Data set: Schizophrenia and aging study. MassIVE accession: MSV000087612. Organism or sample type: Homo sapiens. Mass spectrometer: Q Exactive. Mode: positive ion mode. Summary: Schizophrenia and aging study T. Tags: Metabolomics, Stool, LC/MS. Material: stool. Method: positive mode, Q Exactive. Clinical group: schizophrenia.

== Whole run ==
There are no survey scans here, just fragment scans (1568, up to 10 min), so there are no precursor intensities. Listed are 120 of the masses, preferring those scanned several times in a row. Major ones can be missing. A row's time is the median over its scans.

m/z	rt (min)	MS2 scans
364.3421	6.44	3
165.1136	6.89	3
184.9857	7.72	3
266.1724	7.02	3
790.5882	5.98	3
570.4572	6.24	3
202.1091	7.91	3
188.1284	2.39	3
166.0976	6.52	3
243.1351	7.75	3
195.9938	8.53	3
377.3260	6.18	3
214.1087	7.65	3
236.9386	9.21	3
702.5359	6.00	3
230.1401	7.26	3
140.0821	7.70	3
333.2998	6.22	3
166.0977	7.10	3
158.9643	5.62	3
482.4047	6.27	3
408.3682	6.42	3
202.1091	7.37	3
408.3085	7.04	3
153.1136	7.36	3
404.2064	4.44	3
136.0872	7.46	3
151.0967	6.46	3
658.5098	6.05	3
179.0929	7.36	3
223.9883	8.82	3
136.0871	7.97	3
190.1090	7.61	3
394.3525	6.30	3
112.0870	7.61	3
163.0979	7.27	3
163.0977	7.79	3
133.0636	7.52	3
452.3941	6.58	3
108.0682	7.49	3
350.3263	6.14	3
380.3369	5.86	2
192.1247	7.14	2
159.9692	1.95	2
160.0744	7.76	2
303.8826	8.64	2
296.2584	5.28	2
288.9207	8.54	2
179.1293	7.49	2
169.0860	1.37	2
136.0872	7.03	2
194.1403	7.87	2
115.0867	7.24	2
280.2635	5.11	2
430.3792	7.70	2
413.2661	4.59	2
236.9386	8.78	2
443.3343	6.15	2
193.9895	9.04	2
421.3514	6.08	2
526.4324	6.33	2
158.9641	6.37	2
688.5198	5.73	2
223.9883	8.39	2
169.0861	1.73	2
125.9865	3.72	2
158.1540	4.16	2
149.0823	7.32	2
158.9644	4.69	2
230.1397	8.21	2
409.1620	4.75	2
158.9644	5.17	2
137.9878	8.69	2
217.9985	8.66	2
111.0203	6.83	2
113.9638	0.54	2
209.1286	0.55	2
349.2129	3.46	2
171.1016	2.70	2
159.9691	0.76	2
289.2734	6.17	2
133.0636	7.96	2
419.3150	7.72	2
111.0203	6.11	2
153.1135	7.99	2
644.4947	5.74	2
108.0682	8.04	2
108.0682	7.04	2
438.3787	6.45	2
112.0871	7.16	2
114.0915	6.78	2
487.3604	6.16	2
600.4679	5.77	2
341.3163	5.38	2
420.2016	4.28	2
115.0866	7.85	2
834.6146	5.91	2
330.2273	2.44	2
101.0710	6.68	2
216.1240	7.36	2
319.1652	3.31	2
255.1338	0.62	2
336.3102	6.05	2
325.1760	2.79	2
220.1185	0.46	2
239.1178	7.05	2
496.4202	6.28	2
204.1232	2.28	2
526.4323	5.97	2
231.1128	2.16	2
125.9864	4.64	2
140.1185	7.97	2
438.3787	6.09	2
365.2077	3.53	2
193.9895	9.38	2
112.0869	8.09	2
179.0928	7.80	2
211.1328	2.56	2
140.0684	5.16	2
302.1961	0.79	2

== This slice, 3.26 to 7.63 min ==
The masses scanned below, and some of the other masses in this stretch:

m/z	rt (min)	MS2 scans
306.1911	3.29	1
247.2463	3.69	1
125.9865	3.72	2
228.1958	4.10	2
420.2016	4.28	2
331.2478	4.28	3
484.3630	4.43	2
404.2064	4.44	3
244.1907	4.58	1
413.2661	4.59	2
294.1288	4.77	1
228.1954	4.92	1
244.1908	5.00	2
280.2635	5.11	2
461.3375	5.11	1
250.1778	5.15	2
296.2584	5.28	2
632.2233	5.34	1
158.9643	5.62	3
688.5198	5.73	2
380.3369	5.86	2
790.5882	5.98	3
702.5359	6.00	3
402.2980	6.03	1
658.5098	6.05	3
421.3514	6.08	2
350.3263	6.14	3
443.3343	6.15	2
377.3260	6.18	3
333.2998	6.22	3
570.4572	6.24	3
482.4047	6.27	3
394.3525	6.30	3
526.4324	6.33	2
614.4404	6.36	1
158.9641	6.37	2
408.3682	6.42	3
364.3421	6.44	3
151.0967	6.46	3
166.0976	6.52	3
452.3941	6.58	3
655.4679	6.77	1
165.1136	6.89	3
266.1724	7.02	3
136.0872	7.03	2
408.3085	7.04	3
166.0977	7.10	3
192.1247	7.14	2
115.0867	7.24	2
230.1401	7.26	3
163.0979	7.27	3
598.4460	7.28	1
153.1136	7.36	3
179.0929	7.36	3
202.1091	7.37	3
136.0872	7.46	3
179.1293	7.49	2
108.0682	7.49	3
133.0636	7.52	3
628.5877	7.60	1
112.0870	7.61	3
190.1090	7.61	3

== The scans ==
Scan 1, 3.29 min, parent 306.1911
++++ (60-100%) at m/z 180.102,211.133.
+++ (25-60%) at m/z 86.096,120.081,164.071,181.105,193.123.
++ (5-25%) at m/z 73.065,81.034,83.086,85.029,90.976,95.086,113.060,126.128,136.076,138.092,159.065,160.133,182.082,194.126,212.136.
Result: Tentative composition C14H28NO6+. Estimated probability 0.68.
Peak assignments:
- 211.133 = C12H19O3+
- 193.123 = C12H17O2+
- 164.071 = C9H10NO2+
- 160.133 = C8H18NO2+
- 159.065 = C7H11O4+
- 138.092 = C8H12NO+
- 136.076 = C8H10NO+
- 126.128 = C8H16N+
- 120.081 = C8H10N+
- 113.060 = C6H9O2+
- 95.086 = C7H11+
- 86.096 = C5H12N+
- 85.029 = C4H5O2+
- 83.086 = C6H11+
- 81.034 = C5H5O+
- 73.065 = C4H9O+
Structure candidates for C14H27NO6 [M+H]+, most likely first:
- 26% amiprilose, CN(C)CCCOC1C(C(O)CO)OC2OC(C)(C)OC21
- 74% other

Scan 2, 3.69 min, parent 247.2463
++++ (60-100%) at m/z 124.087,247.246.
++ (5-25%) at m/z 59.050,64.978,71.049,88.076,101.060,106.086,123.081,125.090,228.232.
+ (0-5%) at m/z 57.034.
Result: The ion is C14H32NO2+. What was isolated is the M+1 isotope of that ion.

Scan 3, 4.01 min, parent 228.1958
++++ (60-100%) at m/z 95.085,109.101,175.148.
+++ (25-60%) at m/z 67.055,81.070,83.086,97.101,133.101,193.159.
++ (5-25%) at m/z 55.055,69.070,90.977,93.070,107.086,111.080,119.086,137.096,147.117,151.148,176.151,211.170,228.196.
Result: The ion is C13H26NO2+. Estimated probability 1.00. Class: Fatty Acyls.
Peak assignments:
- 228.196 = C13H26NO2+ (precursor)
- 211.170 = C13H23O2+ (NH3 lost)
- 193.159 = C13H21O+ (H2O + NH3 lost)
- 175.148 = C13H19+ (2 H2O + NH3 lost)
- 151.148 = C11H19+ (C2H7NO2 lost)
- 147.117 = C11H15+
- 133.101 = C10H13+
- 119.086 = C9H11+
- 111.080 = C7H11O+
- 109.101 = C8H13+
- 107.086 = C8H11+
- 97.101 = C7H13+
- 95.085 = C7H11+
- 93.070 = C7H9+
- 83.086 = C6H11+
- 81.070 = C6H9+
- 69.070 = C5H9+
- 67.055 = C5H7+
- 55.055 = C4H7+

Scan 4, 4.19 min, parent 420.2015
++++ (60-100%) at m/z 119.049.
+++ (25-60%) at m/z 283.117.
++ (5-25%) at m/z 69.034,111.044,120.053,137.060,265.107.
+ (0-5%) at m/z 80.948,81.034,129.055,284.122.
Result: Ion C22H30NO7+, likely [M+NH4]+ of C22H26O7; structure open. Estimated probability 0.96.
Peak assignments:
- 283.117 = C14H19O6+
- 265.107 = C14H17O5+
- 137.060 = C8H9O2+
- 129.055 = C6H9O3+
- 119.049 = C8H7O+
- 111.044 = C6H7O2+
- 81.034 = C5H5O+
- 69.034 = C4H5O+

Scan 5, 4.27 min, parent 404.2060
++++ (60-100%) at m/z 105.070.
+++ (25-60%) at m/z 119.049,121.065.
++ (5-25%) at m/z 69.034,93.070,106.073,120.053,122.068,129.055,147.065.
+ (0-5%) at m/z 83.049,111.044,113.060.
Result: Ion C22H30NO6+, likely [M+NH4]+ of C22H26O6; structure open. Estimated probability 0.96.
Peak assignments:
- 147.065 = C6H11O4+
- 129.055 = C6H9O3+
- 121.065 = C8H9O+
- 119.049 = C8H7O+
- 113.060 = C6H9O2+
- 111.044 = C6H7O2+
- 105.070 = C8H9+
- 93.070 = C7H9+
- 83.049 = C5H7O+
- 69.034 = C4H5O+
Structure candidates for C22H26O6 [M+NH4]+, most likely first:
- 38% Cc1ccc(C2OC3COC(c4ccc(C)cc4)OC3C(C(O)CO)O2)cc1
- 7% Cc1ccc(C2OCC(C(O)C(O)C3COC(c4ccc(C)cc4)O3)O2)cc1
- 4% Cc1ccccc1C1OC2COC(c3ccccc3C)OC2C(C(O)CO)O1
- 4% Cc1ccc(C2OCC(C3OC(c4ccc(C)cc4)OC3C(O)CO)O2)cc1
- 3% Cc1cccc(C2OC3COC(c4cccc(C)c4)OC3C(C(O)CO)O2)c1
- 44% other

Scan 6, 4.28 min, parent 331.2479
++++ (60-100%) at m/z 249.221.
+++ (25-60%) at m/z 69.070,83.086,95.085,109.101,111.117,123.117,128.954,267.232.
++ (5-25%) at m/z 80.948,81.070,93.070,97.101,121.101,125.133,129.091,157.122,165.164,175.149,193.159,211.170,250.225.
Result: Ion C18H35O5+, likely [M+H]+ of C18H34O5; structure open. Estimated probability 0.97. Class: Fatty Acyls.
Peak assignments:
- 267.232 = C17H31O2+ (CH2O2 + H2O lost)
- 249.221 = C17H29O+
- 211.170 = C13H23O2+
- 175.149 = C13H19+
- 165.164 = C12H21+
- 157.122 = C9H17O2+
- 129.091 = C7H13O2+
- 125.133 = C9H17+
- 123.117 = C9H15+
- 121.101 = C9H13+
- 111.117 = C8H15+
- 109.101 = C8H13+
- 97.101 = C7H13+
- 95.085 = C7H11+
- 93.070 = C7H9+
- 83.086 = C6H11+
- 81.070 = C6H9+
- 69.070 = C5H9+
Structure candidates for C18H34O5 [M+H]+, most likely first:
- 6% 7-(hydroxymethyl)-2,2,12,12-tetramethyltridecanedioic acid, CC(C)(CCCCC(CO)CCCCC(C)(C)C(=O)O)C(=O)O
- 6% CC(C)(CCCCCC(O)CCCCC(C)(C)C(=O)O)C(=O)O (in silico)
- 88% other

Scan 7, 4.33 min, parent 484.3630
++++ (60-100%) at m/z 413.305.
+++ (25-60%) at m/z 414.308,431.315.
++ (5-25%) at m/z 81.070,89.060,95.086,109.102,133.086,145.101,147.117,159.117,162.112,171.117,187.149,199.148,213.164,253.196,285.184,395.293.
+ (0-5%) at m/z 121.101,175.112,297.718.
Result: Ion C27H50NO6+, likely [M+NH4]+ of C27H46O6; structure open. Estimated probability 0.92.
Peak assignments:
- 431.315 = C27H43O4+ (2 H2O + NH3 lost)
- 413.305 = C27H41O3+
- 253.196 = C19H25+
- 213.164 = C16H21+
- 199.148 = C15H19+
- 187.149 = C14H19+
- 175.112 = C12H15O+
- 171.117 = C13H15+
- 162.112 = C7H16NO3+
- 159.117 = C12H15+
- 147.117 = C11H15+
- 145.101 = C11H13+
- 121.101 = C9H13+
- 109.102 = C8H13+
- 95.086 = C7H11+
- 81.070 = C6H9+
Structure candidates for C27H46O6 [M+NH4]+, most likely first:
- 13% CC(CCC(O)C(C)C(=O)O)C1CCC2C3C(O)CC4CC(O)CCC4(C)C3CC(O)C12C
- 11% CC(CCCC(C)(O)C(=O)O)C1CCC2C3C(O)CC4CC(O)CCC4(C)C3CC(O)C12C
- 3% CC(CCC(O)C(C)C(=O)O)C1C(O)CC2C3C(O)CC4CC(O)CCC4(C)C3CCC21C
- 73% other

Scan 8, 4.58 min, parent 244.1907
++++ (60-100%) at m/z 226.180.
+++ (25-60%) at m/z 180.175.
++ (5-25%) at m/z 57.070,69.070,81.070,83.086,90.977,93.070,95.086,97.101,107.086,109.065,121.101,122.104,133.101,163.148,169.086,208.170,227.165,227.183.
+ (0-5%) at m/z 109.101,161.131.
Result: Ion C13H26NO3+, likely [M+H]+ of C13H25NO3; structure open. Estimated probability 0.94. Class: Fatty Acyls.
Peak assignments:
- 227.165 = C13H23O3+ (NH3 lost)
- 226.180 = C13H24NO2+ (H2O lost)
- 208.170 = C13H22NO+ (2 H2O lost)
- 180.175 = C12H22N+ (CH2O2 + H2O lost)
- 163.148 = C12H19+
- 133.101 = C10H13+
- 121.101 = C9H13+
- 109.101 = C8H13+
- 109.065 = C7H9O+
- 107.086 = C8H11+
- 97.101 = C7H13+
- 95.086 = C7H11+
- 93.070 = C7H9+
- 83.086 = C6H11+
- 81.070 = C6H9+
- 69.070 = C5H9+
- 57.070 = C4H9+
Structure candidates for C13H25NO3 [M+H]+, most likely first:
- 21% 13-amino-13-oxotridecanoic acid, NC(=O)CCCCCCCCCCCC(=O)O (in silico)
- 79% other

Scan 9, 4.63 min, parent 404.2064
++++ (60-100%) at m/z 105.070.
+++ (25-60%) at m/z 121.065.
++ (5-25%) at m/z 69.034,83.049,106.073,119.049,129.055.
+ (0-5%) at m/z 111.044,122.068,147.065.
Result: The ion is C22H30NO6+. Estimated probability 1.00.
Peak assignments:
- 147.065 = C6H11O4+
- 129.055 = C6H9O3+
- 121.065 = C8H9O+
- 119.049 = C8H7O+
- 111.044 = C6H7O2+
- 105.070 = C8H9+
- 83.049 = C5H7O+
- 69.034 = C4H5O+

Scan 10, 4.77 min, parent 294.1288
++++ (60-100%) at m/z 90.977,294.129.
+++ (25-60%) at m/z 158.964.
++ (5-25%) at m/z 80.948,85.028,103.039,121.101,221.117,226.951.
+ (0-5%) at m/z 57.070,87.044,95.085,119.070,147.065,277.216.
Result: Low-mass fragments fit 121.101 C9H13+, 103.039 C4H7O3+, 85.028 C4H5O2+. Formula: undetermined. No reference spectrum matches.

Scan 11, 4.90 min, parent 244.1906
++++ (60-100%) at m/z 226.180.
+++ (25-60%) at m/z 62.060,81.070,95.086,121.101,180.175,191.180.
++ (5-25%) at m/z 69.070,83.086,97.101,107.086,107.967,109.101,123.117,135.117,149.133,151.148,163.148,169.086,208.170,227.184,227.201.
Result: Ion C13H26NO3+, likely [M+H]+ of C13H25NO3; structure open. Estimated probability 0.72.
Peak assignments:
- 226.180 = C13H24NO2+ (H2O lost)
- 208.170 = C13H22NO+ (2 H2O lost)
- 180.175 = C12H22N+ (CH2O2 + H2O lost)
- 163.148 = C12H19+
- 151.148 = C11H19+ (C2H7NO3 lost)
- 149.133 = C11H17+
- 135.117 = C10H15+
- 123.117 = C9H15+
- 121.101 = C9H13+
- 109.101 = C8H13+
- 107.086 = C8H11+
- 97.101 = C7H13+
- 95.086 = C7H11+
- 83.086 = C6H11+
- 81.070 = C6H9+
- 69.070 = C5H9+
- 62.060 = C2H8NO+

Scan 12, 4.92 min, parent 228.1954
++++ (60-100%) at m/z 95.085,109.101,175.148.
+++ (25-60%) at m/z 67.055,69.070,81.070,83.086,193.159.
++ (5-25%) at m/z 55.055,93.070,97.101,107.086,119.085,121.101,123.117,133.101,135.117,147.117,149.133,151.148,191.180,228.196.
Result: The ion is C13H26NO2+. Estimated probability 1.00. Class: Fatty Acyls.
Peak assignments:
- 228.196 = C13H26NO2+ (precursor)
- 193.159 = C13H21O+ (H2O + NH3 lost)
- 175.148 = C13H19+ (2 H2O + NH3 lost)
- 151.148 = C11H19+ (C2H7NO2 lost)
- 149.133 = C11H17+
- 147.117 = C11H15+
- 135.117 = C10H15+
- 133.101 = C10H13+
- 123.117 = C9H15+
- 121.101 = C9H13+
- 119.085 = C9H11+
- 109.101 = C8H13+
- 107.086 = C8H11+
- 97.101 = C7H13+
- 95.085 = C7H11+
- 93.070 = C7H9+
- 83.086 = C6H11+
- 81.070 = C6H9+
- 69.070 = C5H9+
- 67.055 = C5H7+
- 55.055 = C4H7+

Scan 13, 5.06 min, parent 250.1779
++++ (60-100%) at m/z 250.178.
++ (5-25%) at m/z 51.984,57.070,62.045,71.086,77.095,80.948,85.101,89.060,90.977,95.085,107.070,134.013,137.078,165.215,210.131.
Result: The ion is C13H25NNaO2+. This ion alone may not settle the call. Estimated probability 0.97.
Peak assignments:
- 250.178 = C13H25NNaO2+ (precursor)
- 95.085 = C7H11+
- 85.101 = C6H13+
- 71.086 = C5H11+
- 57.070 = C4H9+

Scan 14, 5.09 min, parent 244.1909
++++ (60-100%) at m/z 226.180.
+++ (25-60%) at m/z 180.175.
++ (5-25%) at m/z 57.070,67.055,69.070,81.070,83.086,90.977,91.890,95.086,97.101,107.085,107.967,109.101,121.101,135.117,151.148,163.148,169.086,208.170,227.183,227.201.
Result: The ion is C13H26NO3+. Estimated probability 0.99.
Peak assignments:
- 226.180 = C13H24NO2+ (H2O lost)
- 208.170 = C13H22NO+ (2 H2O lost)
- 180.175 = C12H22N+ (CH2O2 + H2O lost)
- 163.148 = C12H19+
- 151.148 = C11H19+ (C2H7NO3 lost)
- 135.117 = C10H15+
- 121.101 = C9H13+
- 109.101 = C8H13+
- 107.085 = C8H11+
- 97.101 = C7H13+
- 95.086 = C7H11+
- 83.086 = C6H11+
- 81.070 = C6H9+
- 69.070 = C5H9+
- 67.055 = C5H7+
- 57.070 = C4H9+

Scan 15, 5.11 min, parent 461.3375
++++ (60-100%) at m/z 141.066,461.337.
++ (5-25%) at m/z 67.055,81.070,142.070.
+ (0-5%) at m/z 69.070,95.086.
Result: Tentative composition C27H45N2O4+. Estimated probability 0.51.
Peak assignments:
- 461.337 = C27H45N2O4+ (precursor)
- 141.066 = C6H9N2O2+
- 95.086 = C7H11+
- 81.070 = C6H9+
- 69.070 = C5H9+
- 67.055 = C5H7+

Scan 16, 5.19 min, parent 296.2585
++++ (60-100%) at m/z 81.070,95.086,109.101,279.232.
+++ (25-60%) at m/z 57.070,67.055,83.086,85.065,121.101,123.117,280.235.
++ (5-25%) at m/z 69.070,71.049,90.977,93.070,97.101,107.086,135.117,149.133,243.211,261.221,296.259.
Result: The ion is C18H34NO2+. Estimated probability 0.99.
Peak assignments:
- 296.259 = C18H34NO2+ (precursor)
- 279.232 = C18H31O2+ (NH3 lost)
- 261.221 = C18H29O+ (H2O + NH3 lost)
- 243.211 = C18H27+ (2 H2O + NH3 lost)
- 149.133 = C11H17+
- 135.117 = C10H15+
- 123.117 = C9H15+
- 121.101 = C9H13+
- 109.101 = C8H13+
- 107.086 = C8H11+
- 97.101 = C7H13+
- 95.086 = C7H11+
- 93.070 = C7H9+
- 85.065 = C5H9O+
- 83.086 = C6H11+
- 81.070 = C6H9+
- 71.049 = C4H7O+
- 69.070 = C5H9+
- 67.055 = C5H7+
- 57.070 = C4H9+

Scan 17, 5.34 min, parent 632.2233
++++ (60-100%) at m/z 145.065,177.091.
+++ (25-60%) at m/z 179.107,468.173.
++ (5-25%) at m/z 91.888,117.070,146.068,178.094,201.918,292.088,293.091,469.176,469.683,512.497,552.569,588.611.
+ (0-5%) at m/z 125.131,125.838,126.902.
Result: Low-mass fragments fit 117.070 C9H9+. Tentative formulas, best first: C33H34N3O10+ 0.16. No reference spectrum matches.

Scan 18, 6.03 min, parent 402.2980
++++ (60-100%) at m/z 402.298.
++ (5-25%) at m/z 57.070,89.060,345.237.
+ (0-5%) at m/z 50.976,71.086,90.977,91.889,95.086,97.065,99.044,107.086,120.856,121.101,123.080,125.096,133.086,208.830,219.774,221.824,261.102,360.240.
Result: Low-mass fragments fit 133.086 C6H13O3+, 125.096 C8H13O+, 123.080 C8H11O+, 121.101 C9H13+, 107.086 C8H11+, 99.044 C5H7O2+, 97.065 C6H9O+, 95.086 C7H11+, 89.060 C4H9O2+, 71.086 C5H11+, 57.070 C4H9+. Commonly read as 89.060 (polyethylene glycol unit), though other structures fit. Formula: undetermined. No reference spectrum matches.

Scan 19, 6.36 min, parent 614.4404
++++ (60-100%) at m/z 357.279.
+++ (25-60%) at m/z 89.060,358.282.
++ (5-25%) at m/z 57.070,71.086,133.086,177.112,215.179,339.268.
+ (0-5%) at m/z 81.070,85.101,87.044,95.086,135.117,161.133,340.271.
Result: Low-mass fragments fit 133.086 C6H13O3+, 89.060 C4H9O2+, 71.086 C5H11+, 57.070 C4H9+. Commonly read as 133.086 (polyethylene glycol unit), 89.060 (polyethylene glycol unit), though other structures fit. Formula: undetermined. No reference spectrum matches.

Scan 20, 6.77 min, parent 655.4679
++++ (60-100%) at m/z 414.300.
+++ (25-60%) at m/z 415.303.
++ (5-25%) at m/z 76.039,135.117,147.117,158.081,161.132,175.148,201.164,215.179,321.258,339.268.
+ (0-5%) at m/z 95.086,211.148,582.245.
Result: Ion C39H63N2O6+, likely [M+NH4]+ of C39H59NO6; structure open. Estimated probability 0.79.
Peak assignments:
- 414.300 = C26H40NO3+
- 339.268 = C24H35O+
- 321.258 = C24H33+
- 215.179 = C16H23+
- 211.148 = C16H19+
- 201.164 = C15H21+
- 175.148 = C13H19+
- 161.132 = C12H17+
- 158.081 = C7H12NO3+
- 147.117 = C11H15+
- 135.117 = C10H15+
- 95.086 = C7H11+
- 76.039 = C2H6NO2+
Structure candidates for C39H59NO6 [M+NH4]+, most likely first:
- 10% CC(C)Cc1ccc(C(C)C(=O)OC2CCC3(C)C(C2)CC(O)C2C3CCC3(C)C(C(C)CCC(=O)NCC(=O)O)CCC23)cc1 (in silico)
- 4% CC(C)Cc1ccc(C(C)C(=O)OC2CC3CC(O)CCC3(C)C3CCC4(C)C(C(C)CCC(=O)NCC(=O)O)CCC4C23)cc1 (in silico)
- 86% other

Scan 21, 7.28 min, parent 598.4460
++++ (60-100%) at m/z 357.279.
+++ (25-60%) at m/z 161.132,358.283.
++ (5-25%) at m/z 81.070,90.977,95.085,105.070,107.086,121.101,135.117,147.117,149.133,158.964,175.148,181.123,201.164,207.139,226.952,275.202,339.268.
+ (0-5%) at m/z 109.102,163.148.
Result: Tentative composition C37H60NO5+. Estimated probability 0.69.
Peak assignments:
- 357.279 = C24H37O2+
- 339.268 = C24H35O+
- 275.202 = C18H27O2+
- 207.139 = C13H19O2+
- 201.164 = C15H21+
- 181.123 = C11H17O2+
- 175.148 = C13H19+
- 163.148 = C12H19+
- 161.132 = C12H17+
- 149.133 = C11H17+
- 147.117 = C11H15+
- 135.117 = C10H15+
- 121.101 = C9H13+
- 109.102 = C8H13+
- 107.086 = C8H11+
- 105.070 = C8H9+
- 95.085 = C7H11+
- 81.070 = C6H9+

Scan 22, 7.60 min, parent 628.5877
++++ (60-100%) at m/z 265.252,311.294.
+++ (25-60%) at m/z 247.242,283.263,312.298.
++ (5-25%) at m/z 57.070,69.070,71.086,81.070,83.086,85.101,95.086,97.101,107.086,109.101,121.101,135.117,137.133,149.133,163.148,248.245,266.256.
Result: Ion C38H78NO5+, likely [M+NH4]+ of C38H74O5; structure open. Estimated probability 0.77.
Peak assignments:
- 311.294 = C20H39O2+
- 283.263 = C18H35O2+
- 265.252 = C18H33O+
- 247.242 = C18H31+
- 163.148 = C12H19+
- 149.133 = C11H17+
- 137.133 = C10H17+
- 135.117 = C10H15+
- 121.101 = C9H13+
- 109.101 = C8H13+
- 107.086 = C8H11+
- 97.101 = C7H13+
- 95.086 = C7H11+
- 85.101 = C6H13+
- 83.086 = C6H11+
- 81.070 = C6H9+
- 71.086 = C5H11+
- 69.070 = C5H9+
- 57.070 = C4H9+

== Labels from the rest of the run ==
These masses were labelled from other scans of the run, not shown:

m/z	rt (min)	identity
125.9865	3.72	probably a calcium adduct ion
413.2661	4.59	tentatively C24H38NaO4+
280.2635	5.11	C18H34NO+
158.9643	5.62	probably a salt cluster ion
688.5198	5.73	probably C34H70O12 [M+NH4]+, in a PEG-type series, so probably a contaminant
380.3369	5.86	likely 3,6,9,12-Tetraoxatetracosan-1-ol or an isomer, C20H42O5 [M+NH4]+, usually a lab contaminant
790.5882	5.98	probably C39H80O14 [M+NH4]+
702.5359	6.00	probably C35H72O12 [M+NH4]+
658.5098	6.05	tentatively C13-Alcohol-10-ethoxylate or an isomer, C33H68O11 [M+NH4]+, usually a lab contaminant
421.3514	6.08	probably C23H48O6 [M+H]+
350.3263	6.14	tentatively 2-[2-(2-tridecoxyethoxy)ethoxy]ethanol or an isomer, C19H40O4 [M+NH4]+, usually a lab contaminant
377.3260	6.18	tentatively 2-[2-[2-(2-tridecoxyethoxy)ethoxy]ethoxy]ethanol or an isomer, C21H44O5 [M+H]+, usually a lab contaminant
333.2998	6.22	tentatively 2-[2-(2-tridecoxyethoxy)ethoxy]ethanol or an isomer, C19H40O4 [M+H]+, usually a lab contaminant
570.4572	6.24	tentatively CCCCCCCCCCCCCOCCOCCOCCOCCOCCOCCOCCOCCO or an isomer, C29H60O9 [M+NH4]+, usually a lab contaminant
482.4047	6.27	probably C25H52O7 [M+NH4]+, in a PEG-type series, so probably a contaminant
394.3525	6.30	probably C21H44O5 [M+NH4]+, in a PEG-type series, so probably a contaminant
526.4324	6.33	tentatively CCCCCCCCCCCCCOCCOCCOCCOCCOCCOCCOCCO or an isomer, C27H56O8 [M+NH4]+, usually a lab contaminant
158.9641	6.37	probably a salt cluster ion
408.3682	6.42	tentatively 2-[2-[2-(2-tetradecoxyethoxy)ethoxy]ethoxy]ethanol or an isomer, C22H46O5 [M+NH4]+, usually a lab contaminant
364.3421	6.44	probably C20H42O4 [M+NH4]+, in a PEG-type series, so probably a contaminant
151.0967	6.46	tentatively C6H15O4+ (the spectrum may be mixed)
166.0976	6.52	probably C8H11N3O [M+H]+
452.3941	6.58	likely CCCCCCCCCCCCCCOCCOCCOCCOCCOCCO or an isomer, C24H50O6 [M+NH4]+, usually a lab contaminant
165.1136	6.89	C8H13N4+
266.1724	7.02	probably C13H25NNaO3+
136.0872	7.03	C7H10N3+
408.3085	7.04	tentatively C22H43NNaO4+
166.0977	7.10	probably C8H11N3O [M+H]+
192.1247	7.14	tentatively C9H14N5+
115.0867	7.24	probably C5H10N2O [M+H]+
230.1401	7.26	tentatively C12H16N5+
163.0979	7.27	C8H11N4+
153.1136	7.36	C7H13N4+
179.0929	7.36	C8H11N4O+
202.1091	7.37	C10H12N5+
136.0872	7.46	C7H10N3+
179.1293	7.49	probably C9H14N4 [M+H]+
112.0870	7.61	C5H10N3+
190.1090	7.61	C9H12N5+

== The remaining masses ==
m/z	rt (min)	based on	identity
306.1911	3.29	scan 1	tentatively C14H28NO6+
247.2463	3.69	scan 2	perhaps an isotope peak of C14H32NO2+
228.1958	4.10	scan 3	C13H26NO2+
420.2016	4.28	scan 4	probably C22H26O7 [M+NH4]+
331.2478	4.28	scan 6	probably C18H34O5 [M+H]+
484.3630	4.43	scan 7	probably C27H46O6 [M+NH4]+
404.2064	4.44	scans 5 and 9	probably C22H26O6 [M+NH4]+
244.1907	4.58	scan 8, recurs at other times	probably C13H25NO3 [M+H]+ (perhaps background, or a peak's tail)
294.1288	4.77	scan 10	not assigned
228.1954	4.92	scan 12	C13H26NO2+
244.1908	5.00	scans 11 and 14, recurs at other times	probably C13H25NO3 [M+H]+ (perhaps background, or a peak's tail)
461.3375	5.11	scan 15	tentatively C27H45N2O4+
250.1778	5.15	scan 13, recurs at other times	probably C13H25NNaO2+ (perhaps background, or a peak's tail)
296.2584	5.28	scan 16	C18H34NO2+
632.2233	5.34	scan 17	not assigned
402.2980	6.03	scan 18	not assigned
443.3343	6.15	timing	probably [M+Na]+ of the molecule that gives 421.3514 (C23H48O6)
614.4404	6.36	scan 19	not assigned
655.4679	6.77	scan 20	probably C39H59NO6 [M+NH4]+
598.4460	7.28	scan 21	tentatively C37H60NO5+
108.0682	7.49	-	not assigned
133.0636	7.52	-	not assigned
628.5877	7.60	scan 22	probably C38H74O5 [M+NH4]+

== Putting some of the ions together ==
- At 6.08 min, 2 masses probably come from one molecule, C23H48O6: 421.3514 [M+H]+ and 443.3343 [M+Na]+.